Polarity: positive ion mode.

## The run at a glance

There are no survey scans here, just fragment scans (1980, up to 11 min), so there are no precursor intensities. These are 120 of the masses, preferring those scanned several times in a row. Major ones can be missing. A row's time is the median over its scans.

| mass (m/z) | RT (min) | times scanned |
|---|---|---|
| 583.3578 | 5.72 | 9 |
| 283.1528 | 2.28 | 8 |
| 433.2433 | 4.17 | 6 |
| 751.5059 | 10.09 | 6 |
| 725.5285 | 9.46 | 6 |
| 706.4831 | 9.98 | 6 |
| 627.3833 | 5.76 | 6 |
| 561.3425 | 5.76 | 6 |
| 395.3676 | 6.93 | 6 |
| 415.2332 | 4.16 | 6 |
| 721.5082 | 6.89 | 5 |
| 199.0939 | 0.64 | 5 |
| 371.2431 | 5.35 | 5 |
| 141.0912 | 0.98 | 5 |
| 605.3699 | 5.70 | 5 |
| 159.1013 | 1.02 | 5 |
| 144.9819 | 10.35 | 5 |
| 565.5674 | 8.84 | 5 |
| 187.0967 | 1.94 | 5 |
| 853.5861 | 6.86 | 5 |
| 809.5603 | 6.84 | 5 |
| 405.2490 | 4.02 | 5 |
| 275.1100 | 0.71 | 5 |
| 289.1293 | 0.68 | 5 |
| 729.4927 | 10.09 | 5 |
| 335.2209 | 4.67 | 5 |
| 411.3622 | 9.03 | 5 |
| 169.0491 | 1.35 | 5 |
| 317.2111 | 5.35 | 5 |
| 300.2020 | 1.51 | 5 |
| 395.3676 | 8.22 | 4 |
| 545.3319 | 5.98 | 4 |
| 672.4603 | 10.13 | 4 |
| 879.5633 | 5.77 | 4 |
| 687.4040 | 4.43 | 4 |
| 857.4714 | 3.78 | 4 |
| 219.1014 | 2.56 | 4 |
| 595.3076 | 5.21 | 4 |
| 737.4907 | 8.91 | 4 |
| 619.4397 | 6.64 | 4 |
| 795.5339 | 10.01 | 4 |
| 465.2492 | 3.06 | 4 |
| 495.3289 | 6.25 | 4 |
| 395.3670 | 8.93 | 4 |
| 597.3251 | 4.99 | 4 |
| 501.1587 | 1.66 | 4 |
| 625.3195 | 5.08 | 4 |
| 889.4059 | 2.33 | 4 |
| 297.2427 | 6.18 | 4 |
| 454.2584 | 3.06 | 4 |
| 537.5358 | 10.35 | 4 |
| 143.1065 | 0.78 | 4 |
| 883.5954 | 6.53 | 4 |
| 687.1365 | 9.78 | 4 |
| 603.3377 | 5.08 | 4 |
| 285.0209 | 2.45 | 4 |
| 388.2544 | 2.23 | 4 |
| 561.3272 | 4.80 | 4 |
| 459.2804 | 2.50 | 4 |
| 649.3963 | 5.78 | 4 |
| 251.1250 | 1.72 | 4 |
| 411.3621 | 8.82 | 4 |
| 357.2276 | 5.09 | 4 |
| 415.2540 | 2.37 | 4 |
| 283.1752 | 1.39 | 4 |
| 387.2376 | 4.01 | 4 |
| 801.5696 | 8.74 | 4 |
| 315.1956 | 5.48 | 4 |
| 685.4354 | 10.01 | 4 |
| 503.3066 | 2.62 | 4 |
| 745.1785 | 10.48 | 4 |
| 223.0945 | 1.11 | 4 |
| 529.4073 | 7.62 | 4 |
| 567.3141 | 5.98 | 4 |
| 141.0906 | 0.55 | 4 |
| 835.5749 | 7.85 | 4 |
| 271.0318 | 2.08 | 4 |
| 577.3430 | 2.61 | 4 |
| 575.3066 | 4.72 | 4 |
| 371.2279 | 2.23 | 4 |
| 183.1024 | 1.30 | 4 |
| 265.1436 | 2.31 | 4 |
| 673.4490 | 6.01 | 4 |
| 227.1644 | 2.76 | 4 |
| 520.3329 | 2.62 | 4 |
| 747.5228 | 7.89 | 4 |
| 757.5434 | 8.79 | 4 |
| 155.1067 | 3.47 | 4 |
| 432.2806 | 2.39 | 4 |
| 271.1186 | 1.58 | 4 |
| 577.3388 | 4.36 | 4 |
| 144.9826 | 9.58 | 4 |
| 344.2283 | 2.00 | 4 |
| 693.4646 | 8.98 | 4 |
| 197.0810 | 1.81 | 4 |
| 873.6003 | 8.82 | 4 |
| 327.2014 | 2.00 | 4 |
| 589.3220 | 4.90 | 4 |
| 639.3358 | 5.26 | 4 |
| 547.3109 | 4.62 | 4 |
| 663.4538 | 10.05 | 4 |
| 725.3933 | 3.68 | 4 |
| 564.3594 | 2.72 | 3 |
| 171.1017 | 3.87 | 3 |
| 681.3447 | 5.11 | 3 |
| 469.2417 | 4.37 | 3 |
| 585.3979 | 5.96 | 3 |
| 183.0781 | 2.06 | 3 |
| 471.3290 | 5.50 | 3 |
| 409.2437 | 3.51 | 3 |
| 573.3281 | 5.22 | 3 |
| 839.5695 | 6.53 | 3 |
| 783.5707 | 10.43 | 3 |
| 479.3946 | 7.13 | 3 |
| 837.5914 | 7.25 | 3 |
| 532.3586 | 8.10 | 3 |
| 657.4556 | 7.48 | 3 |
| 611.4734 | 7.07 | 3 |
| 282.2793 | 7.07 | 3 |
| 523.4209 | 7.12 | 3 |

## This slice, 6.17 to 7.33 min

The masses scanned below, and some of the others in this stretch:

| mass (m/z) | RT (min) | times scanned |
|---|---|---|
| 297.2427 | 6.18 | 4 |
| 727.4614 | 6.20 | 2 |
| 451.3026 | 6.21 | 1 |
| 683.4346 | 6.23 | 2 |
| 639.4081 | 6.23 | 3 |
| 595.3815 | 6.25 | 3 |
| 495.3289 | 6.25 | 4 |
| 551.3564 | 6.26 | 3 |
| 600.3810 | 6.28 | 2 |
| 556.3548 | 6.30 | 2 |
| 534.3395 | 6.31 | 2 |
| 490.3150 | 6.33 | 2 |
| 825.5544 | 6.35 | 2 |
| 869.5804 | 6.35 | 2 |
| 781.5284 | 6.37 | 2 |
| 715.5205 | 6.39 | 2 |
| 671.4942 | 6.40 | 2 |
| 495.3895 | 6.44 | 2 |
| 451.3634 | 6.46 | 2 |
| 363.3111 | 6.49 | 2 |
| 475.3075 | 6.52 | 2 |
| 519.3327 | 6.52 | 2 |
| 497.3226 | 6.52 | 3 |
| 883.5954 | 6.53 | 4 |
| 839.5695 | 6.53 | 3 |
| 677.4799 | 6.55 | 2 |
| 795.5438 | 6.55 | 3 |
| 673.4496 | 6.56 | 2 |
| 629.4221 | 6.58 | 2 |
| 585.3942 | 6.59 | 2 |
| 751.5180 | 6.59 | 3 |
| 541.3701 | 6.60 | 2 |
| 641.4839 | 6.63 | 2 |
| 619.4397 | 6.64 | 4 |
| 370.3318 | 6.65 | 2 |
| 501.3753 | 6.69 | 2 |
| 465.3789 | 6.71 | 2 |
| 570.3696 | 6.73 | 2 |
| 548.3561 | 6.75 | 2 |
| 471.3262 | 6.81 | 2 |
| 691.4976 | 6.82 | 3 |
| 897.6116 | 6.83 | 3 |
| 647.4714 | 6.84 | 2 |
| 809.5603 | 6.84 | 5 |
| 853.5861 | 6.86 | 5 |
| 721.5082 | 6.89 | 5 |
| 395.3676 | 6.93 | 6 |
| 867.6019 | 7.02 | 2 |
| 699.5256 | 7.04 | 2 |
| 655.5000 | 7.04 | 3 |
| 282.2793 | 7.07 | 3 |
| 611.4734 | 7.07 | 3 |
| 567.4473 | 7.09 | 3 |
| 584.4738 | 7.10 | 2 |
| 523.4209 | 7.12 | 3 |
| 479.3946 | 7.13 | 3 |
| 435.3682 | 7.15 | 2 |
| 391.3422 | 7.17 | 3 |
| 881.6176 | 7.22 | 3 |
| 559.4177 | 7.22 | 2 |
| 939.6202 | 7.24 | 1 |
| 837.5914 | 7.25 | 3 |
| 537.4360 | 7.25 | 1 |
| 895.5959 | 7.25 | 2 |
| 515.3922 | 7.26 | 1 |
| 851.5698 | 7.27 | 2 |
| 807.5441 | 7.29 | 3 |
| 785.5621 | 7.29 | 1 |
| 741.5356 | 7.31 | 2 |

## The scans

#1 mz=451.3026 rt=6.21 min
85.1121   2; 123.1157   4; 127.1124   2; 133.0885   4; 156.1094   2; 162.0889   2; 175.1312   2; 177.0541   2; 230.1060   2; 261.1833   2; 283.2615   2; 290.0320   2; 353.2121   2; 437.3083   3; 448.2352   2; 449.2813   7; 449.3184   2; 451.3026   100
Low-mass fragments fit 127.1124 C8H15O+.

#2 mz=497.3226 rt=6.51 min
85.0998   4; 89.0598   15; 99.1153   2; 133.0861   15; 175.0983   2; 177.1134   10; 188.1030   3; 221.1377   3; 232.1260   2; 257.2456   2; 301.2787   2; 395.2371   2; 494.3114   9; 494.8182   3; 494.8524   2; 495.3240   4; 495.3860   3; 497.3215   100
Low-mass fragments fit 133.0861 C6H13O3+, 89.0598 C4H9O2+. Often a marker: 133.0861 (polyethylene glycol unit), 89.0598 (polyethylene glycol unit); isomers are possible.

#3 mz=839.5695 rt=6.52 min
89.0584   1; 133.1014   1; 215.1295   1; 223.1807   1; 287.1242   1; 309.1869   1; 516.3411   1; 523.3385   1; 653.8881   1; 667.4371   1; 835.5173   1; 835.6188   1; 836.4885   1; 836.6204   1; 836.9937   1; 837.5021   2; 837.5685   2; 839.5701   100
Best ion formula, uncertain: C41H84NaO15+. This ion alone may not settle the call.

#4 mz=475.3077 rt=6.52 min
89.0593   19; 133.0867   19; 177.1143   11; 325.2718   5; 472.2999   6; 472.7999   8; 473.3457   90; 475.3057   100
Low-mass fragments fit 133.0867 C6H13O3+, 89.0593 C4H9O2+. Often a marker: 133.0867 (polyethylene glycol unit), 89.0593 (polyethylene glycol unit); isomers are possible.

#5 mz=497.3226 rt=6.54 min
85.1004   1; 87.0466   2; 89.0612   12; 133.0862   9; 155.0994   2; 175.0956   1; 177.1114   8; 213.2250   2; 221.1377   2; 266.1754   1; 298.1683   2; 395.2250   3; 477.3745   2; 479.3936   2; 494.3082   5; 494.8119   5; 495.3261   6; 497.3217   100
Low-mass fragments fit 133.0862 C6H13O3+, 85.1004 C6H13+. Often a marker: 133.0862 (polyethylene glycol unit); isomers are possible.

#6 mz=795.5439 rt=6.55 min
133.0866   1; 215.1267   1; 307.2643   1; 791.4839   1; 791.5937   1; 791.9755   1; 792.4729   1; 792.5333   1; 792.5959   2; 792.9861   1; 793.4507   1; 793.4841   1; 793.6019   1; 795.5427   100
Best ion formula, uncertain: C39H80NaO14+. This ion alone may not settle the call.

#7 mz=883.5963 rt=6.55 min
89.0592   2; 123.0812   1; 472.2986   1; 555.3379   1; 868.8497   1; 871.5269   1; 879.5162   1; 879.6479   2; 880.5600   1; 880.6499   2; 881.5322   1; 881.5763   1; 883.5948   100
Low-mass fragments fit 123.0812 C8H11O+, 89.0592 C4H9O2+. Often a marker: 89.0592 (polyethylene glycol unit); isomers are possible.

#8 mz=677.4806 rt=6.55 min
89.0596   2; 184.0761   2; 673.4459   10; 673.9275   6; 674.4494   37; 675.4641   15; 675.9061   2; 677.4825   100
Best ion formula, uncertain: C34H70NaO11+. This ion alone may not settle the call.

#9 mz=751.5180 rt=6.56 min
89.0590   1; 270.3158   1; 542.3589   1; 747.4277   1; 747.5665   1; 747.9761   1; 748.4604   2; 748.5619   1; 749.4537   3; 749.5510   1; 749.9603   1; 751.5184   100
Best ion formula, uncertain: C37H76NaO13+. This ion alone may not settle the call.

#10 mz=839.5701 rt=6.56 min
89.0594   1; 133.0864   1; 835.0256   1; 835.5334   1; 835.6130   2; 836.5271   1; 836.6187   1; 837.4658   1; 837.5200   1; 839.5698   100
Best ion formula, uncertain: C41H84NaO15+. This ion alone may not settle the call.

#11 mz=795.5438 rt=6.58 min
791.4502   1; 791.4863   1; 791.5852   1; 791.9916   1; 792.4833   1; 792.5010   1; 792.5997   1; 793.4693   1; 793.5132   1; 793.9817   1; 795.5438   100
Best ion formula, uncertain: C39H80NaO14+. This ion alone may not settle the call.

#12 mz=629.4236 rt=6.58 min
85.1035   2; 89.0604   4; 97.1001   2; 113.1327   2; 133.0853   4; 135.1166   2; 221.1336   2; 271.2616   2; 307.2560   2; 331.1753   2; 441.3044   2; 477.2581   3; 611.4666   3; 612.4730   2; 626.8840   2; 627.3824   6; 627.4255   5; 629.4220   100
Low-mass fragments fit 135.1166 C10H15+, 113.1327 C8H17+, 89.0604 C4H9O2+. Often a marker: 89.0604 (polyethylene glycol unit); isomers are possible.

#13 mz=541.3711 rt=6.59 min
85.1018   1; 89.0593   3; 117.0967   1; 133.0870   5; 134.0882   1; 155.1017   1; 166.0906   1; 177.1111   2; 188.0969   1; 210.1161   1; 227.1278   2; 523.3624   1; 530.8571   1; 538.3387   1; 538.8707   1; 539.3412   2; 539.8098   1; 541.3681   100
Low-mass fragments fit 89.0593 C4H9O2+, 85.1018 C6H13+. Often a marker: 89.0593 (polyethylene glycol unit); isomers are possible.

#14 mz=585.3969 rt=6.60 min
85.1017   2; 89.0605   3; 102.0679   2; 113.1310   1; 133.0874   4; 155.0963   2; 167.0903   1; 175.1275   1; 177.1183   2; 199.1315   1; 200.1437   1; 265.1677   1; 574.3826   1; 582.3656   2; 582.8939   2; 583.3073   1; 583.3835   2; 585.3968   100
Best ion formula, uncertain: C30H58NaO9+. The call may need more than this one scan.

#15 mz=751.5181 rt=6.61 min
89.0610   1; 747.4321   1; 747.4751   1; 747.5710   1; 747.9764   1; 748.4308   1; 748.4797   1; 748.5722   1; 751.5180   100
Best ion formula, uncertain: C37H76NaO13+. This ion alone may not settle the call.

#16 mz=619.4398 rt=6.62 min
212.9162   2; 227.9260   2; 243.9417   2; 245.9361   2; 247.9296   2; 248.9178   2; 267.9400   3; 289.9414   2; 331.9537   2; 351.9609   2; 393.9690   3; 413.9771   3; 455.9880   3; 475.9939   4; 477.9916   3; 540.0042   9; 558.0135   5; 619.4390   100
Ion formula C31H64NaO10+; adduct and structure open. This ion alone may not settle the call.

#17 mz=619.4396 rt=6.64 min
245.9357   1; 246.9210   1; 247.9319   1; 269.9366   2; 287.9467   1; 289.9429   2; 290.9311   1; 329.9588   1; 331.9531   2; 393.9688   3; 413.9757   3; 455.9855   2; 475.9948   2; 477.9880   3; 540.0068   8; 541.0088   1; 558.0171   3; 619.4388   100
Ion formula C31H64NaO10+; adduct and structure open. This ion alone may not settle the call.

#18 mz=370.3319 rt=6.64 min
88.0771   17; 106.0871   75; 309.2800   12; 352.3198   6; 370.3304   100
Ion formula C22H44NO3+; adduct and structure open. A better scan would help confirm this. Confidence 0.94.
Peaks:
- 106.0871: C4H12NO2+
- 309.2800: C20H37O2+ (loss of C2H7NO)
- 352.3198: C22H42NO2+ (loss of H2O)
- 370.3304: C22H44NO3+ (precursor)

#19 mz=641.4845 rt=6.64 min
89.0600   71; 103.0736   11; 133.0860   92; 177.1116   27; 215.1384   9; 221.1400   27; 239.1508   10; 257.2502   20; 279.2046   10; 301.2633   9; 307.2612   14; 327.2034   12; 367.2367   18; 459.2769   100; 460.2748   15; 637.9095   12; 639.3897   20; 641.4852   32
Best ion formula, uncertain: C33H69O11+. A better scan would help confirm this.

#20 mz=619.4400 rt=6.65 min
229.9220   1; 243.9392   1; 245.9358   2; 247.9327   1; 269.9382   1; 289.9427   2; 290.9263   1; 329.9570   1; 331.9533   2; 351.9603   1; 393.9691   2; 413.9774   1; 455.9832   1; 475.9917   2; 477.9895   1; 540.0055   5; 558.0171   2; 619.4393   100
Ion formula C31H64NaO10+; adduct and structure open. This ion alone may not settle the call.

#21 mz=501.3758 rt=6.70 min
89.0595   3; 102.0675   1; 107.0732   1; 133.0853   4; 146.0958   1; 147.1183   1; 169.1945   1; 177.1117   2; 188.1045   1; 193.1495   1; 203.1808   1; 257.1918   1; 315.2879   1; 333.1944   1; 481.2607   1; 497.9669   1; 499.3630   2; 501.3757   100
Best ion formula, uncertain: C26H54NaO7+. A better scan would help confirm this.

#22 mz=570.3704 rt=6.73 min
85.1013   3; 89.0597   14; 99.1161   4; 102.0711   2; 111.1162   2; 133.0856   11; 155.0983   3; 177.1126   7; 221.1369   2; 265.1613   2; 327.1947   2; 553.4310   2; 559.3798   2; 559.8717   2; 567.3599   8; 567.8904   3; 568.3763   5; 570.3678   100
Low-mass fragments fit 111.1162 C8H15+, 99.1161 C7H15+, 89.0597 C4H9O2+, 85.1013 C6H13+. Often a marker: 89.0597 (polyethylene glycol unit); isomers are possible.

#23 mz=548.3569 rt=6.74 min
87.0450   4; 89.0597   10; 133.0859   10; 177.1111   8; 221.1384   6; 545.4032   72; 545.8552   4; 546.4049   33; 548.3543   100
Low-mass fragments fit 133.0859 C6H13O3+, 89.0597 C4H9O2+.

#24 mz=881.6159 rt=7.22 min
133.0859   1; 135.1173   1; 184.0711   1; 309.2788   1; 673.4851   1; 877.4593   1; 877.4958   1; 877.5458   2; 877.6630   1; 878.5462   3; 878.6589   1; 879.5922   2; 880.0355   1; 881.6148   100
Low-mass fragments fit 135.1173 C10H15+, 133.0859 C6H13O3+. Often a marker: 133.0859 (polyethylene glycol unit); isomers are possible.

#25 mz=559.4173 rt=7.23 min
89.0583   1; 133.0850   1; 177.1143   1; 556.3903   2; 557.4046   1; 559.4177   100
Best ion formula, uncertain: C29H60NaO8+. A better scan would help confirm this.

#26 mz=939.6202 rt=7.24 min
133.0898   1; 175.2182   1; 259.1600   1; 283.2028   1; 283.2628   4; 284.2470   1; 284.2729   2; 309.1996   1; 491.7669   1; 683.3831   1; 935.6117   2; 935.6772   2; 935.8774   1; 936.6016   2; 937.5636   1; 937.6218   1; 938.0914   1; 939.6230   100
Best ion formula, uncertain: C46H92NaO17+. A better scan would help confirm this.

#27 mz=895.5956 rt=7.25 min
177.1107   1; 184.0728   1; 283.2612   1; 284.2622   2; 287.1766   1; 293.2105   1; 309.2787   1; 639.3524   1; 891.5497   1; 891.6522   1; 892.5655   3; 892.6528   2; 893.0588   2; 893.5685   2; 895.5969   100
Best ion formula, uncertain: C44H88NaO16+. This ion alone may not settle the call.

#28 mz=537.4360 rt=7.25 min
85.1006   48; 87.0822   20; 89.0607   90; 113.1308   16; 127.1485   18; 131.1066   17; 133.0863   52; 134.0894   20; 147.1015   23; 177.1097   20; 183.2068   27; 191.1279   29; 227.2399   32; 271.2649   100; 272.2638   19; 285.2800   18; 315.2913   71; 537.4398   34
Best ion formula, uncertain: C29H61O8+. This ion alone may not settle the call.

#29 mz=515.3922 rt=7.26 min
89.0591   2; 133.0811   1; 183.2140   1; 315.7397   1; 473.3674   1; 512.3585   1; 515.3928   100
Best ion formula, uncertain: C27H56NaO7+. A better scan would help confirm this.

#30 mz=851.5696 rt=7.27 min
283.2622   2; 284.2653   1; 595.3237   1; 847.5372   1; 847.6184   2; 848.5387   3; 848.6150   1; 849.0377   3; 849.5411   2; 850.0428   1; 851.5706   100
Best ion formula, uncertain: C42H84NaO15+. This ion alone may not settle the call.

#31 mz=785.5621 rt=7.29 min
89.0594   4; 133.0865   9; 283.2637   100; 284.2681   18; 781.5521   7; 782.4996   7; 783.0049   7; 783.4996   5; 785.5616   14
Tentatively CCCCCCCCCCCCCCCC(=O)OCCOCCOCCOCCOCCOCCOCCOCCOCCOCCOCCOCCO or a related isomer (C40H80O14, [M+H]+). Confidence 0.67.
Peaks:
- 89.0594: C4H9O2+
- 133.0865: C6H13O3+
- 283.2637: C18H35O2+
- 785.5616: C40H81O14+ (precursor)

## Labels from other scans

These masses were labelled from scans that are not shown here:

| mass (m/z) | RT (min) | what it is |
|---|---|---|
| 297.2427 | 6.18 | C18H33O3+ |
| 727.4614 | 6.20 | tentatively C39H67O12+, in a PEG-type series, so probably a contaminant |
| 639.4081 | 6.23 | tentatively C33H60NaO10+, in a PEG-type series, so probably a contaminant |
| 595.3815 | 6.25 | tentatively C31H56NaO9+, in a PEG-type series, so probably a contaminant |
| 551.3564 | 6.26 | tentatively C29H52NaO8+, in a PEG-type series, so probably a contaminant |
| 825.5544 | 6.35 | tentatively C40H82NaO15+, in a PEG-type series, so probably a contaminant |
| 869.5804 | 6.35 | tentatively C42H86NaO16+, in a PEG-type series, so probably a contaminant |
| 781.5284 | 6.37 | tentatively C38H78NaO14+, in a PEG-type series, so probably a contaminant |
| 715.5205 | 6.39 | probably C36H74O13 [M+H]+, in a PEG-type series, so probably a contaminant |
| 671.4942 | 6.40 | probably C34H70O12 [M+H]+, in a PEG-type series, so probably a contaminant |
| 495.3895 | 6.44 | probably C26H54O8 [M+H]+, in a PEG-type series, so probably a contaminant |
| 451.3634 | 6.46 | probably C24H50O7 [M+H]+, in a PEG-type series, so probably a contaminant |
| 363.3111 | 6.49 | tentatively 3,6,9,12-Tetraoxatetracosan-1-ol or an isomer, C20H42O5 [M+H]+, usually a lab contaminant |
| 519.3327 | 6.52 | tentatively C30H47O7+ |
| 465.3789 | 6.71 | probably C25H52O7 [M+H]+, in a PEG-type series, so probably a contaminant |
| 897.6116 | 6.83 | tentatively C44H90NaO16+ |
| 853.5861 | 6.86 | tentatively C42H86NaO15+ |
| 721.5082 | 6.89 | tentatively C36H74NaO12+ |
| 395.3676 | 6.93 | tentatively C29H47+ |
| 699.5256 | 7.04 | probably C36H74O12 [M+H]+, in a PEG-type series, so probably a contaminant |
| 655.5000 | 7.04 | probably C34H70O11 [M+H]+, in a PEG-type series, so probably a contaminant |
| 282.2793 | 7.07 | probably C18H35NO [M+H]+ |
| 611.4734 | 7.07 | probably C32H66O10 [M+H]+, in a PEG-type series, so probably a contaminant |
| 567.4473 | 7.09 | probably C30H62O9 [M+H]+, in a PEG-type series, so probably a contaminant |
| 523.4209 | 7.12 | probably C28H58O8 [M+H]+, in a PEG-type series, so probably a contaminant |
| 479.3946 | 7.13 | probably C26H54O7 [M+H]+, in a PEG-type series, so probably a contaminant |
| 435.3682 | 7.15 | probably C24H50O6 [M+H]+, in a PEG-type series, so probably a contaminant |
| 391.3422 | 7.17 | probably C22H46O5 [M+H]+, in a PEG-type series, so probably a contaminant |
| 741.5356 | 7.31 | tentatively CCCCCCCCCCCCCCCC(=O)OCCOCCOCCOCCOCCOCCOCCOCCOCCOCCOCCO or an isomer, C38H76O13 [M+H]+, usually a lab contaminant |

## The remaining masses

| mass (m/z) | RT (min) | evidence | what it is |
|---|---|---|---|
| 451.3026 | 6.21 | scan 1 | unlabelled |
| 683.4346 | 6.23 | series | likely a PEG-type polymer or detergent, one of a series with steps of C2H4O |
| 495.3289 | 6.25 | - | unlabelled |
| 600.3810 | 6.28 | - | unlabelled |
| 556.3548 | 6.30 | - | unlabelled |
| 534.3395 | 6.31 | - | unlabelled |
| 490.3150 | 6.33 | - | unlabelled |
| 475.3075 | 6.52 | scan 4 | unlabelled |
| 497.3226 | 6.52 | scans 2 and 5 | unlabelled |
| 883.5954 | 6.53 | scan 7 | unlabelled |
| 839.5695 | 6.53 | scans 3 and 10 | tentatively C41H84NaO15+ |
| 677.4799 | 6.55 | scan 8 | tentatively C34H70NaO11+ |
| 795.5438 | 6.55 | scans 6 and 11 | tentatively C39H80NaO14+ |
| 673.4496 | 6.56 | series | likely a PEG-type polymer or detergent, one of a series with steps of C2H4O |
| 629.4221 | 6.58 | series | likely a PEG-type polymer or detergent, one of a series with steps of C2H4O |
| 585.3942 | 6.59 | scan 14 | tentatively C30H58NaO9+, in a PEG-type series, so probably a contaminant |
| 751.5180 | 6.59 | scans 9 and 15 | tentatively C37H76NaO13+ |
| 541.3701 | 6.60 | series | likely a PEG-type polymer or detergent, one of a series with steps of C2H4O |
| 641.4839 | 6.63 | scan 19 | tentatively C33H69O11+, in a PEG-type series, so probably a contaminant |
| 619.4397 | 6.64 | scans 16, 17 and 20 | probably C31H64NaO10+ |
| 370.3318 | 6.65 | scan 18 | probably C22H44NO3+ |
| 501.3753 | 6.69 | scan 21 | tentatively C26H54NaO7+ |
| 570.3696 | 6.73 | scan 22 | unlabelled |
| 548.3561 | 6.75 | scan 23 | unlabelled |
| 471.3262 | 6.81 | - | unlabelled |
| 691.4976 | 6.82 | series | likely a PEG-type polymer or detergent, one of a series with steps of C2H4O |
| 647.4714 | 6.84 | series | likely a PEG-type polymer or detergent, one of a series with steps of C2H4O |
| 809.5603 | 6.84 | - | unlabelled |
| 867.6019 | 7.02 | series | likely a PEG-type polymer or detergent, one of a series with steps of C2H4O |
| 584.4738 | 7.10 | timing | probably [M+NH4]+ of the molecule that gives 567.4473 (C30H62O9), in a PEG-type series, so probably a contaminant |
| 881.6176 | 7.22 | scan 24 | unlabelled |
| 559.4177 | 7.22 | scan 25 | tentatively C29H60NaO8+, in a PEG-type series, so probably a contaminant |
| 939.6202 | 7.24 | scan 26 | tentatively C46H92NaO17+ |
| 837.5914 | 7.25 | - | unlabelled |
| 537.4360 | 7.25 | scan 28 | tentatively C29H61O8+ |
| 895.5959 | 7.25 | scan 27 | tentatively C44H88NaO16+ |
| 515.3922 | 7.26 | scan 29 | tentatively C27H56NaO7+, in a PEG-type series, so probably a contaminant |
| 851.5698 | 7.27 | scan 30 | tentatively C42H84NaO15+ |
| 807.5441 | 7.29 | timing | probably [M+Na]+ of the molecule that gives 785.5621 (C40H80O14), usually a lab contaminant |
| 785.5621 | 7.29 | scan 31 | tentatively CCCCCCCCCCCCCCCC(=O)OCCOCCOCCOCCOCCOCCOCCOCCOCCOCCOCCOCCO or an isomer, C40H80O14 [M+H]+, usually a lab contaminant |

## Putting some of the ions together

- At 7.09 min, 2 masses probably come from one molecule, C30H62O9, in a PEG-type series, so probably a contaminant: 567.4473 [M+H]+ and 584.4738 [M+NH4]+.
- At 7.29 min, 2 masses probably come from one molecule, tentatively CCCCCCCCCCCCCCCC(=O)OCCOCCOCCOCCOCCOCCOCCOCCOCCOCCOCCOCCO or an isomer (C40H80O14), usually a lab contaminant: 785.5621 [M+H]+ and 807.5441 [M+Na]+.